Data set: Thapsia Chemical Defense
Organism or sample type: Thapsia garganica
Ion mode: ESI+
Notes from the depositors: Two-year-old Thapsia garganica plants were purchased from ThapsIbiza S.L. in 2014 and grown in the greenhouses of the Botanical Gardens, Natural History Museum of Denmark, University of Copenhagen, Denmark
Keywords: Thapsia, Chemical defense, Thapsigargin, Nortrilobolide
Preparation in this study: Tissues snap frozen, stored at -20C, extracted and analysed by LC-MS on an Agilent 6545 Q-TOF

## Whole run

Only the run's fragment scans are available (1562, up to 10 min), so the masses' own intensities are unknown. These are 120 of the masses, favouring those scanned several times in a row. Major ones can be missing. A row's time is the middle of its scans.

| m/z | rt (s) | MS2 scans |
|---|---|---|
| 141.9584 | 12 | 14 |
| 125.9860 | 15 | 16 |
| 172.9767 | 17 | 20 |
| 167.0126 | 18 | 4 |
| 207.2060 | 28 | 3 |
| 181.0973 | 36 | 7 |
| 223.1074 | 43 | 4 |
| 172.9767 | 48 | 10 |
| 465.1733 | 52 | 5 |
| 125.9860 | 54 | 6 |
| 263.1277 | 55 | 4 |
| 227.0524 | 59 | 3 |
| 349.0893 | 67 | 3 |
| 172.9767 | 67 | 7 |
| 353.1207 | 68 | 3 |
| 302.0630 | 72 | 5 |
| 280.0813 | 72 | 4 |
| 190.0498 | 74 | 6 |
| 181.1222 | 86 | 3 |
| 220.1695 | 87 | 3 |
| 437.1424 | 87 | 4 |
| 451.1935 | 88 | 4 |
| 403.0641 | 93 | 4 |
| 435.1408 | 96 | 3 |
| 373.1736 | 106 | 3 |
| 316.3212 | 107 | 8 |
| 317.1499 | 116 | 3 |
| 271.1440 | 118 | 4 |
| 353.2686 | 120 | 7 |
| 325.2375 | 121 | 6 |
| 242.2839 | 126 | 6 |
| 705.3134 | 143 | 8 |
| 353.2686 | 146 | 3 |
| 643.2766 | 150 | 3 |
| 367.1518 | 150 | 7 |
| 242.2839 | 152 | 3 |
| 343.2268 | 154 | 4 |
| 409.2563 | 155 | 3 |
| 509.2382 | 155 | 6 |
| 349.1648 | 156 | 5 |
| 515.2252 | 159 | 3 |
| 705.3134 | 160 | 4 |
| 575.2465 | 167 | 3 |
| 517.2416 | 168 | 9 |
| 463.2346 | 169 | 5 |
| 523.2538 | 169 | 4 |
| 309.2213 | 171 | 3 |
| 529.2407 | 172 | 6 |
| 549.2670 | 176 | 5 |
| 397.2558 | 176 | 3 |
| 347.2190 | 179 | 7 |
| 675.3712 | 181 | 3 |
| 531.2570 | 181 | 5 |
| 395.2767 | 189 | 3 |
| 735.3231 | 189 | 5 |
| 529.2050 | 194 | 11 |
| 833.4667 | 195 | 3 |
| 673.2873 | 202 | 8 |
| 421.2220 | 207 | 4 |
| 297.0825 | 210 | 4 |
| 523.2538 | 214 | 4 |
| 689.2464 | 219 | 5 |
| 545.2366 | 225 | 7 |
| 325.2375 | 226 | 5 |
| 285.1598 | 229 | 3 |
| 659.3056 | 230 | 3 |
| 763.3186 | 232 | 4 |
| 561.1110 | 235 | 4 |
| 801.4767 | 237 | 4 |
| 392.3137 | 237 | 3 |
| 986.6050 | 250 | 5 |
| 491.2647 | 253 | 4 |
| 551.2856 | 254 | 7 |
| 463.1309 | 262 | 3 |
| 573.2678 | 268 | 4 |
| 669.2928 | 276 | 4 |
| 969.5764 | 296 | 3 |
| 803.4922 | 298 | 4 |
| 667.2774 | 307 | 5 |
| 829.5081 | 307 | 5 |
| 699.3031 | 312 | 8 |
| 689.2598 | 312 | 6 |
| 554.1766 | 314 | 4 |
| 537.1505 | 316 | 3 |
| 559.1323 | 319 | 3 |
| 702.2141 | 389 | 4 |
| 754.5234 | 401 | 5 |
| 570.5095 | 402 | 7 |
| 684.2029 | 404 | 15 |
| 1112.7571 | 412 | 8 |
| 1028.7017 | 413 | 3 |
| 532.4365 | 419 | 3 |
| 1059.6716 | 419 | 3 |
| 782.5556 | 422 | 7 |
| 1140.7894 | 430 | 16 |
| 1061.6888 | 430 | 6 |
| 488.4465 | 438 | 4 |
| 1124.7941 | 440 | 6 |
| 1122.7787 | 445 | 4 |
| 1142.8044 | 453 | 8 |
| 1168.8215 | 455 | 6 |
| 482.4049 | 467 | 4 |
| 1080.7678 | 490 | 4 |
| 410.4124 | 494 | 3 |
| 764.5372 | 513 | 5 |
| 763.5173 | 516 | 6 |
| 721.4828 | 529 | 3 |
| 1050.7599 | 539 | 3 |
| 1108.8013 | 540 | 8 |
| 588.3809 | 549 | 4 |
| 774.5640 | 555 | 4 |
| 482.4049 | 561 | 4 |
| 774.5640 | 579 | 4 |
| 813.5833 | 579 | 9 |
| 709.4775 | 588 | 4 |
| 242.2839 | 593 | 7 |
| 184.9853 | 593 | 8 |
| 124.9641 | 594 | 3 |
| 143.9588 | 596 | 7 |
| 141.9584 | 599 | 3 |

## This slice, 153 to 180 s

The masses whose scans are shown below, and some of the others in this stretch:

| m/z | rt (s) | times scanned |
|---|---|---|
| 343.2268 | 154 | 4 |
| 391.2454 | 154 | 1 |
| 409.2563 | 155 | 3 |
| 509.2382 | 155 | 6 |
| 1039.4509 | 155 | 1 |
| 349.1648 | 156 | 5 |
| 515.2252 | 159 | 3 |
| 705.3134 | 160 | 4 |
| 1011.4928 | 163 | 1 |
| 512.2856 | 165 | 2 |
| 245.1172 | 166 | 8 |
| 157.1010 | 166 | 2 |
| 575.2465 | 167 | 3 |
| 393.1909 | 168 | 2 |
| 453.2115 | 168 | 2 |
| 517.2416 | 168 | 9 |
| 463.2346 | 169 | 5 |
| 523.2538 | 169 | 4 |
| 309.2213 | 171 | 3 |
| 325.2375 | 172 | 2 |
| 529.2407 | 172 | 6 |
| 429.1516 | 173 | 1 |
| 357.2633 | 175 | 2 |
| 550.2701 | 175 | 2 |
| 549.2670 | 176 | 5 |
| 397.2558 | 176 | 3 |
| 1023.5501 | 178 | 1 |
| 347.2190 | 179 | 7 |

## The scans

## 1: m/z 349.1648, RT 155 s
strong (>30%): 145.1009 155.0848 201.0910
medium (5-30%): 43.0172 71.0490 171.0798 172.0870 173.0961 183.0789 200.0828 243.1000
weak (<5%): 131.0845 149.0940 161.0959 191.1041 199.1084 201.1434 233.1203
Best ion formula, uncertain: C19H25O6+.
Peak formulas, by exact mass:
43.0172 = C2H3O+
71.0490 = C4H7O+
145.1009 = C11H13+
155.0848 = C12H11+
161.0959 = C11H13O+
171.0798 = C12H11O+
172.0870 = C12H12O+•
173.0961 = C12H13O+
183.0789 = C13H11O+
201.0910 = C13H13O2+
243.1000 = C15H15O3+

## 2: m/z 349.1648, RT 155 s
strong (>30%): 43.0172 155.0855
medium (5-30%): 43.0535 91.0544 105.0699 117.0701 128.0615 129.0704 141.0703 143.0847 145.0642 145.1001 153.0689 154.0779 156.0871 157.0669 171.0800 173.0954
The ion is C19H25O6+. A better scan would help confirm this.
Peak formulas, by exact mass:
43.0172 = C2H3O+
43.0535 = C3H7+
91.0544 = C7H7+
105.0699 = C8H9+
117.0701 = C9H9+
128.0615 = C10H8+•
129.0704 = C10H9+
141.0703 = C11H9+
143.0847 = C11H11+
145.0642 = C10H9O+
145.1001 = C11H13+
153.0689 = C12H9+
155.0855 = C12H11+
171.0800 = C12H11O+
173.0954 = C12H13O+

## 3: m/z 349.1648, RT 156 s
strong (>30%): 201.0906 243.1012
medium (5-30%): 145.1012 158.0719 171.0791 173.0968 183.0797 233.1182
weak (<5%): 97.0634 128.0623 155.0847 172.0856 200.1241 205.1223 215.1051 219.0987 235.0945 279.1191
Best ion formula, uncertain: C19H25O6+.
Peak formulas, by exact mass:
145.1012 = C11H13+
171.0791 = C12H11O+
173.0968 = C12H13O+
183.0797 = C13H11O+
201.0906 = C13H13O2+
215.1051 = C14H15O2+
233.1182 = C14H17O3+
235.0945 = C13H15O4+
243.1012 = C15H15O3+

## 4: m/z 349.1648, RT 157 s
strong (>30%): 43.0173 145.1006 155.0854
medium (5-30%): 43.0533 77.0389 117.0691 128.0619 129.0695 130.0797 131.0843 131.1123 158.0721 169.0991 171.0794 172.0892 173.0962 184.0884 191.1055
The ion is C19H25O6+. A better scan would help confirm this.
Peak formulas, by exact mass:
43.0173 = C2H3O+
43.0533 = C3H7+
77.0389 = C6H5+
117.0691 = C9H9+
128.0619 = C10H8+•
129.0695 = C10H9+
131.0843 = C10H11+
145.1006 = C11H13+
155.0854 = C12H11+
158.0721 = C11H10O+•
171.0794 = C12H11O+
173.0962 = C12H13O+
191.1055 = C12H15O2+

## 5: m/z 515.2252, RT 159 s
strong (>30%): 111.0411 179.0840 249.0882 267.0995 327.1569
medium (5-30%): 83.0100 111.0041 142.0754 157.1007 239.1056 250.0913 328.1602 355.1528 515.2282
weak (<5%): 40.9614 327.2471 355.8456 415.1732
Best ion formula, uncertain: C26H36NaO9+. This ion alone may not settle the call.
Peak formulas, by exact mass:
83.0100 = C2H4NaO2+
111.0041 = C3H4NaO3+
111.0411 = C4H8NaO2+
157.1007 = C12H13+
239.1056 = C16H15O2+
249.0882 = C15H14NaO2+
515.2282 = C26H36NaO9+ precursor

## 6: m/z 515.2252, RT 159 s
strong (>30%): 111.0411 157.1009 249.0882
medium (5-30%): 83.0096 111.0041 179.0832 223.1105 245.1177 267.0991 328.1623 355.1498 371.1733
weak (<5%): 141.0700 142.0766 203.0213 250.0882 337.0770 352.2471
Best ion formula, uncertain: C26H36NaO9+. This ion alone may not settle the call.
Peak formulas, by exact mass:
83.0096 = C2H4NaO2+
111.0041 = C3H4NaO3+
111.0411 = C4H8NaO2+
141.0700 = C11H9+
157.1009 = C12H13+
245.1177 = C15H17O3+
249.0882 = C15H14NaO2+
355.1498 = C19H24NaO5+

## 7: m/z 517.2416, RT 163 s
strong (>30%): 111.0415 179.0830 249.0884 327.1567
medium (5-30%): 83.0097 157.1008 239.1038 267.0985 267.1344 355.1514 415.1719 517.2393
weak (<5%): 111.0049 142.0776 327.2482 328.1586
Best ion formula, uncertain: C28H37O9+. A better scan would help confirm this. Much of the strong signal is not assigned to this ion.

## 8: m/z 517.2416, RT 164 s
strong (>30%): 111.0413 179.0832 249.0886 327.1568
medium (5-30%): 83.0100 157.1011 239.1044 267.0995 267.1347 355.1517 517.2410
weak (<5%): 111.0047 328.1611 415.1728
Best ion formula, uncertain: C28H37O9+. A better scan would help confirm this.

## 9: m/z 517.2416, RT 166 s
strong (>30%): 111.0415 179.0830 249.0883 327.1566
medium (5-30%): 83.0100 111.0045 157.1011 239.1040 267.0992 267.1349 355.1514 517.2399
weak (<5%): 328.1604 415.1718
Best ion formula, uncertain: C28H37O9+. A better scan would help confirm this.

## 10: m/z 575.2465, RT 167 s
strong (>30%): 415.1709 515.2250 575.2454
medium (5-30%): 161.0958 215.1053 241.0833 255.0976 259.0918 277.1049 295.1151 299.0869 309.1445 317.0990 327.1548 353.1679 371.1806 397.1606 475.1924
Likely formula C28H40O11 ([M+Na]+, ion C28H40NaO11+). Likely class: Carboxylic acids and derivatives.
Peak formulas, by exact mass:
161.0958 = C11H13O+
241.0833 = C13H14NaO3+
255.0976 = C14H16NaO3+
259.0918 = C13H16NaO4+
309.1445 = C18H22NaO3+
327.1548 = C18H24NaO4+
371.1806 = C20H28NaO5+
397.1606 = C21H26NaO6+
415.1709 = C21H28NaO7+
515.2250 = C26H36NaO9+ (loss of C2H4O2)
575.2454 = C28H40NaO11+ precursor
Chance of each structure for C28H40O11 [M+Na]+:
CC=C(C)C(=O)OC1C(C)=C2C(C1OC(=O)CCCCC)C(C)(OC(C)=O)CC(O)C1(O)C2OC(=O)C1(C)O, p=0.38
not listed, p=0.62

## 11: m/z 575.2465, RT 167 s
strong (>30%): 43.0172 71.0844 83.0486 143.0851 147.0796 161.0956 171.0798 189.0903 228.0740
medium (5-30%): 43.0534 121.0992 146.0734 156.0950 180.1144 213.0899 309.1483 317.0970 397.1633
Likely formula C28H40O11 ([M+Na]+, ion C28H40NaO11+). This ion alone may not settle the call.
Peak formulas, by exact mass:
43.0172 = C2H3O+
43.0534 = C3H7+
71.0844 = C5H11+
83.0486 = C5H7O+
143.0851 = C11H11+
146.0734 = C10H10O+•
147.0796 = C10H11O+
161.0956 = C11H13O+
171.0798 = C12H11O+
180.1144 = C11H16O2+•
189.0903 = C12H13O2+
213.0899 = C14H13O2+
228.0740 = C12H13NaO3+•
309.1483 = C20H21O3+
317.0970 = C15H18NaO6+
397.1633 = C21H26NaO6+

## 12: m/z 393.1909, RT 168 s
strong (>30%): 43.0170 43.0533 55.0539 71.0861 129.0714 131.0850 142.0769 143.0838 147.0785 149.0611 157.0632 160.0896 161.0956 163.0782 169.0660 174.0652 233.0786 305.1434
Best ion formula, uncertain: C21H29O7+. A better scan would help confirm this.

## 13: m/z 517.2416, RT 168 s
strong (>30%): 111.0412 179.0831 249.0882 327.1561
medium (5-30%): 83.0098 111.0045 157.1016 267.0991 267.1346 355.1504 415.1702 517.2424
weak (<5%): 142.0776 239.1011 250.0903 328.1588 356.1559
Best ion formula, uncertain: C28H37O9+. A better scan would help confirm this. Much of the strong signal is not assigned to this ion.

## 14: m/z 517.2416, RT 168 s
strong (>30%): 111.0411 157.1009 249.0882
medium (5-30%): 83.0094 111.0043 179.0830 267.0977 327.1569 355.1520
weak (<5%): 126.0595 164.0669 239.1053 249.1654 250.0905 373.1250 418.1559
Best ion formula, uncertain: C28H37O9+. A better scan would help confirm this. Much of the strong signal is not assigned to this ion.

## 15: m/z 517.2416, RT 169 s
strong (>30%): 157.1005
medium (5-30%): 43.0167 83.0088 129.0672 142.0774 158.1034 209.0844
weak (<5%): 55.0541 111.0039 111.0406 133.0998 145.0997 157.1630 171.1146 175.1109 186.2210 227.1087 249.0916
Likely formula C26H38O9 ([M+Na]+, ion C26H38NaO9+). Likely class: Prenol lipids. This ion alone may not settle the call.
Peak formulas, by exact mass:
43.0167 = C2H3O+
142.0774 = C11H10+•
157.1005 = C12H13+

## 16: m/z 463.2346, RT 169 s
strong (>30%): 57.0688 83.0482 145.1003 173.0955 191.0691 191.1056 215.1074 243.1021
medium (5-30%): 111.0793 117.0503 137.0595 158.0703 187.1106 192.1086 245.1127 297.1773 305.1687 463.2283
Best ion formula, uncertain: C25H35O8+. A better scan would help confirm this.
Peak formulas, by exact mass:
57.0688 = C4H9+
83.0482 = C5H7O+
111.0793 = C7H11O+
137.0595 = C8H9O2+
145.1003 = C11H13+
173.0955 = C12H13O+
187.1106 = C13H15O+
191.0691 = C11H11O3+
191.1056 = C12H15O2+
215.1074 = C14H15O2+
243.1021 = C15H15O3+
463.2283 = C25H35O8+ precursor

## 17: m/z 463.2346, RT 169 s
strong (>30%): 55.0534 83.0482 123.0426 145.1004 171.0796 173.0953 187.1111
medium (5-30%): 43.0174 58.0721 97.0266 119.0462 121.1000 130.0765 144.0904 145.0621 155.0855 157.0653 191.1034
Best ion formula, uncertain: C25H35O8+. A better scan would help confirm this.
Peak formulas, by exact mass:
43.0174 = C2H3O+
55.0534 = C4H7+
83.0482 = C5H7O+
121.1000 = C9H13+
123.0426 = C7H7O2+
130.0765 = C10H10+•
145.1004 = C11H13+
155.0855 = C12H11+
157.0653 = C11H9O+
171.0796 = C12H11O+
173.0953 = C12H13O+
187.1111 = C13H15O+

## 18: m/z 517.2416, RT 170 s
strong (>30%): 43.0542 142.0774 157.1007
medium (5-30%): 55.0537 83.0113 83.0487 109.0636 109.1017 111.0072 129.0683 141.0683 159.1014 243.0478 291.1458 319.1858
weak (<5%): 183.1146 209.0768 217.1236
Likely formula C26H38O9 ([M+Na]+, ion C26H38NaO9+). This ion alone may not settle the call.
Peak formulas, by exact mass:
43.0542 = C3H7+
55.0537 = C4H7+
83.0113 = C2H4NaO2+
83.0487 = C5H7O+
109.0636 = C7H9O+
109.1017 = C8H13+
111.0072 = C5H3O3+
142.0774 = C11H10+•
157.1007 = C12H13+
159.1014 = C8H15O3+
209.0768 = C9H14NaO4+
319.1858 = C17H28NaO4+

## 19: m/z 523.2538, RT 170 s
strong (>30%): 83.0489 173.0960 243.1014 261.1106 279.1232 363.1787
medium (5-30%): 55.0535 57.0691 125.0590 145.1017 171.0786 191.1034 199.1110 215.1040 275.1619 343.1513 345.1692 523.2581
Likely formula C27H38O10 ([M+H]+, ion C27H39O10+).
Peak formulas, by exact mass:
55.0535 = C4H7+
57.0691 = C4H9+
83.0489 = C5H7O+
125.0590 = C7H9O2+
145.1017 = C11H13+
173.0960 = C12H13O+
199.1110 = C14H15O+
243.1014 = C15H15O3+
261.1106 = C15H17O4+
275.1619 = C17H23O3+
279.1232 = C15H19O5+
343.1513 = C20H23O5+
345.1692 = C20H25O5+
363.1787 = C20H27O6+
523.2581 = C27H39O10+ precursor
Chance of each structure for C27H38O10 [M+H]+:
Trilobolide, CC=C(C)C(=O)OC1CC2C(=C1C)C1OC(=O)C(C)(O)C1(O)C(OC(=O)C(C)CC)CC2(C)OC(C)=O, p=0.26
not listed, p=0.74

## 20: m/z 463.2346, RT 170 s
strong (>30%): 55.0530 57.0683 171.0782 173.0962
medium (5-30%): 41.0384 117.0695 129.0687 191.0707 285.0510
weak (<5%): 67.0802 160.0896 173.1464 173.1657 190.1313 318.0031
Best ion formula, uncertain: C25H35O8+. A better scan would help confirm this.
Peak formulas, by exact mass:
41.0384 = C3H5+
55.0530 = C4H7+
117.0695 = C9H9+
129.0687 = C10H9+
173.0962 = C12H13O+
191.0707 = C11H11O3+

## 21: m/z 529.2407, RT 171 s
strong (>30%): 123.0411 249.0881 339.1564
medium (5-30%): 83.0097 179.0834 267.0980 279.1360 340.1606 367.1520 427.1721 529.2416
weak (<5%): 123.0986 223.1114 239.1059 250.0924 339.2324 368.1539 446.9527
Best ion formula, uncertain: C27H38NaO9+.
Peak formulas, by exact mass:
83.0097 = C2H4NaO2+
123.0411 = C5H8NaO2+
249.0881 = C15H14NaO2+
267.0980 = C15H16NaO3+
367.1520 = C20H24NaO5+
529.2416 = C27H38NaO9+ precursor
Chance of each structure for C27H38O9 [M+Na]+:
CC=C(C)C(=O)OC1C=C(C)C2C3OC(=O)C(C)(O)C3C(OC(=O)C(C)CC)CC(C)(OC(C)=O)C12, p=0.21
not listed, p=0.79

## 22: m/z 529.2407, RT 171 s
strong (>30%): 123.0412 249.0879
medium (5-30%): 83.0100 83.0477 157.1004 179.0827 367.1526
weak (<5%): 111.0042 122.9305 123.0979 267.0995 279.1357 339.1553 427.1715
Best ion formula, uncertain: C27H38NaO9+.
Peak formulas, by exact mass:
83.0100 = C2H4NaO2+
83.0477 = C3H8NaO+
123.0412 = C5H8NaO2+
157.1004 = C12H13+
249.0879 = C15H14NaO2+
367.1526 = C20H24NaO5+
Chance of each structure for C27H38O9 [M+Na]+:
CC=C(C)C(=O)OC1C=C(C)C2C3OC(=O)C(C)(O)C3C(OC(=O)C(C)CC)CC(C)(OC(C)=O)C12, p=0.21
not listed, p=0.79

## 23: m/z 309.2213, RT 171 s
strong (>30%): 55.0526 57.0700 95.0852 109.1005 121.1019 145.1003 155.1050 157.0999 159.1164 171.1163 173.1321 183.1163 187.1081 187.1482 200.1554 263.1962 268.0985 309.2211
Best ion formula, uncertain: C22H29O+.
Peak formulas, by exact mass:
57.0700 = C4H9+
95.0852 = C7H11+
109.1005 = C8H13+
121.1019 = C9H13+
145.1003 = C11H13+
157.0999 = C12H13+
159.1164 = C12H15+
171.1163 = C13H15+
173.1321 = C13H17+
183.1163 = C14H15+
187.1482 = C14H19+
200.1554 = C15H20+•
309.2211 = C22H29O+ precursor

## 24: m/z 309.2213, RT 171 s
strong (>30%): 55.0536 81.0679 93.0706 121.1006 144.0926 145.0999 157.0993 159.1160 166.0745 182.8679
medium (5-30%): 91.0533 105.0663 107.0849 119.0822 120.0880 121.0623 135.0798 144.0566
The ion is C22H29O+. A better scan would help confirm this.
Peak formulas, by exact mass:
55.0536 = C4H7+
91.0533 = C7H7+
93.0706 = C7H9+
107.0849 = C8H11+
121.1006 = C9H13+
135.0798 = C9H11O+
144.0566 = C10H8O+•
144.0926 = C11H12+•
145.0999 = C11H13+
159.1160 = C12H15+
Chance of each structure:
CC(C=CC=C(C)C=CC1C(C)=CC(O)CC1(C)C)=CC=CC=O as [M+H-H2O]+, p=0.17
CC(C=CC=C(C)C=CC=CC1=C(C)C=CCC1(C)C)=CC=O as [M+H]+, p=0.10
2,6,11,15-tetramethyloctadeca-2,4,6,8,10,12,14,16-octaenal, CC=CC(C)=CC=CC(C)=CC=CC=C(C)C=CC=C(C)C=O as [M+H]+, p=0.04
not listed, p=0.69

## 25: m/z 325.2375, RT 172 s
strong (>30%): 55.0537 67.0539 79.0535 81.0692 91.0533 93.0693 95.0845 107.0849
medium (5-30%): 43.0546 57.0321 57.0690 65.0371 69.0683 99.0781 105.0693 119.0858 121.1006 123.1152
Likely formula C19H32O4 ([M+H]+, ion C19H33O4+).
Peak formulas, by exact mass:
43.0546 = C3H7+
55.0537 = C4H7+
57.0690 = C4H9+
67.0539 = C5H7+
79.0535 = C6H7+
81.0692 = C6H9+
91.0533 = C7H7+
93.0693 = C7H9+
95.0845 = C7H11+
105.0693 = C8H9+
107.0849 = C8H11+
119.0858 = C9H11+
121.1006 = C9H13+

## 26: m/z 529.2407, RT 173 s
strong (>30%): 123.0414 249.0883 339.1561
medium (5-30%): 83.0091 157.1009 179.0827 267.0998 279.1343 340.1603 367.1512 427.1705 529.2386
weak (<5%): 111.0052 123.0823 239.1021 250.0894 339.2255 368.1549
Best ion formula, uncertain: C27H38NaO9+.
Peak formulas, by exact mass:
83.0091 = C2H4NaO2+
123.0414 = C5H8NaO2+
157.1009 = C12H13+
239.1021 = C14H16NaO2+
249.0883 = C15H14NaO2+
279.1343 = C17H20NaO2+
367.1512 = C20H24NaO5+
427.1705 = C22H28NaO7+
529.2386 = C27H38NaO9+ precursor
Chance of each structure for C27H38O9 [M+Na]+:
CC=C(C)C(=O)OC1C=C(C)C2C3OC(=O)C(C)(O)C3C(OC(=O)C(C)CC)CC(C)(OC(C)=O)C12, p=0.21
not listed, p=0.79

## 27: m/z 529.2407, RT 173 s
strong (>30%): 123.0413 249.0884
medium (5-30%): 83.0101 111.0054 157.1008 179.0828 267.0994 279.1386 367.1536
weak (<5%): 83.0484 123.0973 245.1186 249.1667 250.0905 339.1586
Best ion formula, uncertain: C27H38NaO9+.
Peak formulas, by exact mass:
83.0101 = C2H4NaO2+
111.0054 = C3H4NaO3+
123.0413 = C5H8NaO2+
157.1008 = C12H13+
249.0884 = C15H14NaO2+
279.1386 = C19H19O2+
367.1536 = C20H24NaO5+
Chance of each structure for C27H38O9 [M+Na]+:
CC=C(C)C(=O)OC1C=C(C)C2C3OC(=O)C(C)(O)C3C(OC(=O)C(C)CC)CC(C)(OC(C)=O)C12, p=0.21
not listed, p=0.79

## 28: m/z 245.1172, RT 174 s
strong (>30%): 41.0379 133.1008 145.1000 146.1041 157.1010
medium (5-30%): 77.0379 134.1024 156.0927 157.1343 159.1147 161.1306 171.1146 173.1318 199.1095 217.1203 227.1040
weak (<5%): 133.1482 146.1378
Likely formula C15H16O3 ([M+H]+, ion C15H17O3+).
Peak formulas, by exact mass:
41.0379 = C3H5+
77.0379 = C6H5+
133.1008 = C10H13+
145.1000 = C11H13+
156.0927 = C12H12+•
157.1010 = C12H13+ (loss of C3H4O3)
173.1318 = C13H17+ (loss of C2O3)
217.1203 = C14H17O2+ (loss of CO)
Chance of each structure for C15H16O3 [M+H]+:
Dehydroleucodine, C=C1C(=O)OC2C1CCC(C)=C1C(=O)C=C(C)C12, p=0.06
CC1=C(Cc2c(C)ccc(C)c2C)C(=O)OC1=O (in silico), p=0.05
not listed, p=0.89

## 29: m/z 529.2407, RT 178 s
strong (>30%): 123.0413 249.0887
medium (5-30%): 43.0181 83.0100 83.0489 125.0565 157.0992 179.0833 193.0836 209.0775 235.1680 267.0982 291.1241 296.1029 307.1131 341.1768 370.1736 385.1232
Likely formula C27H38O9 ([M+Na]+, ion C27H38NaO9+). A better scan would help confirm this.
Peak formulas, by exact mass:
43.0181 = C2H3O+
83.0100 = C2H4NaO2+
83.0489 = C5H7O+
123.0413 = C5H8NaO2+
125.0565 = C5H10NaO2+
193.0836 = C9H14NaO3+
209.0775 = C9H14NaO4+
267.0982 = C15H16NaO3+
291.1241 = C16H19O5+
296.1029 = C16H17NaO4+•
307.1131 = C14H20NaO6+
370.1736 = C20H27NaO5+•
385.1232 = C19H22NaO7+
Chance of each structure for C27H38O9 [M+Na]+:
CC=C(C)C(=O)OC1C=C(C)C2C3OC(=O)C(C)(O)C3C(OC(=O)C(C)CC)CC(C)(OC(C)=O)C12, p=0.10
CC=C(C)C(=O)OC1CC2C(=C1C)C1OC(=O)C(C)(O)C1C(OC(=O)C(C)CC)CC2(C)OC(C)=O, p=0.04
not listed, p=0.86

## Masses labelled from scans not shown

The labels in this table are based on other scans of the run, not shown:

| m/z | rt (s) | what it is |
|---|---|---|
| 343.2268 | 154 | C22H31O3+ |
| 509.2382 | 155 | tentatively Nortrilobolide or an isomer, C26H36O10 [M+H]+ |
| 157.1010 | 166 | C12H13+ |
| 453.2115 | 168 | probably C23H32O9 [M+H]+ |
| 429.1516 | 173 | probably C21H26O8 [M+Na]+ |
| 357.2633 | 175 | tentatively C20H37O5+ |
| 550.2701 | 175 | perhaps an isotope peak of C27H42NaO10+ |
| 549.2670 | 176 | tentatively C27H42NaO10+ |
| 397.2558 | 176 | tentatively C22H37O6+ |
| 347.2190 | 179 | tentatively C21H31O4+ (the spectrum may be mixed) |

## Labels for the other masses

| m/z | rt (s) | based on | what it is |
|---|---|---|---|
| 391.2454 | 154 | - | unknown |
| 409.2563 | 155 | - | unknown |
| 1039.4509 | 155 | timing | probably [2M+Na]+ of the molecule that gives 509.2382 (tentatively Nortrilobolide or an isomer) |
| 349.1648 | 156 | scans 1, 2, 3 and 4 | tentatively C19H25O6+ |
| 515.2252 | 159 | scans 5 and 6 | tentatively C26H36NaO9+ |
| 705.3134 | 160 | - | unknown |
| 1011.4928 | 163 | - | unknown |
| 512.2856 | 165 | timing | probably [M+NH4]+ of the molecule that gives 517.2416 (C26H38O9) |
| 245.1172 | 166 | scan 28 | probably C15H16O3 [M+H]+ |
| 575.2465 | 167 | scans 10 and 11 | probably C28H40O11 [M+Na]+ |
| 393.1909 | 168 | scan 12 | tentatively C21H29O7+ |
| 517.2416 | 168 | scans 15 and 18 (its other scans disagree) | probably C26H38O9 [M+Na]+ |
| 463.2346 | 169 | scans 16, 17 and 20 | tentatively C25H35O8+ |
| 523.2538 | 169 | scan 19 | probably C27H38O10 [M+H]+ |
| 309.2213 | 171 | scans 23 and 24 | tentatively C22H29O+ |
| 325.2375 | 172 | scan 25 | probably C19H32O4 [M+H]+ |
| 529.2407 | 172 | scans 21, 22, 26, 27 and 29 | probably C27H38O9 [M+Na]+ |
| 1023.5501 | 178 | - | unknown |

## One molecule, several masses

- At 155 s, 2 masses probably come from one molecule, tentatively Nortrilobolide or an isomer (C26H36O10): 509.2382 [M+H]+ and 1039.4509 [2M+Na]+.
- At 168 s, 2 masses probably come from one molecule, C26H38O9: 517.2416 [M+Na]+ and 512.2856 [M+NH4]+.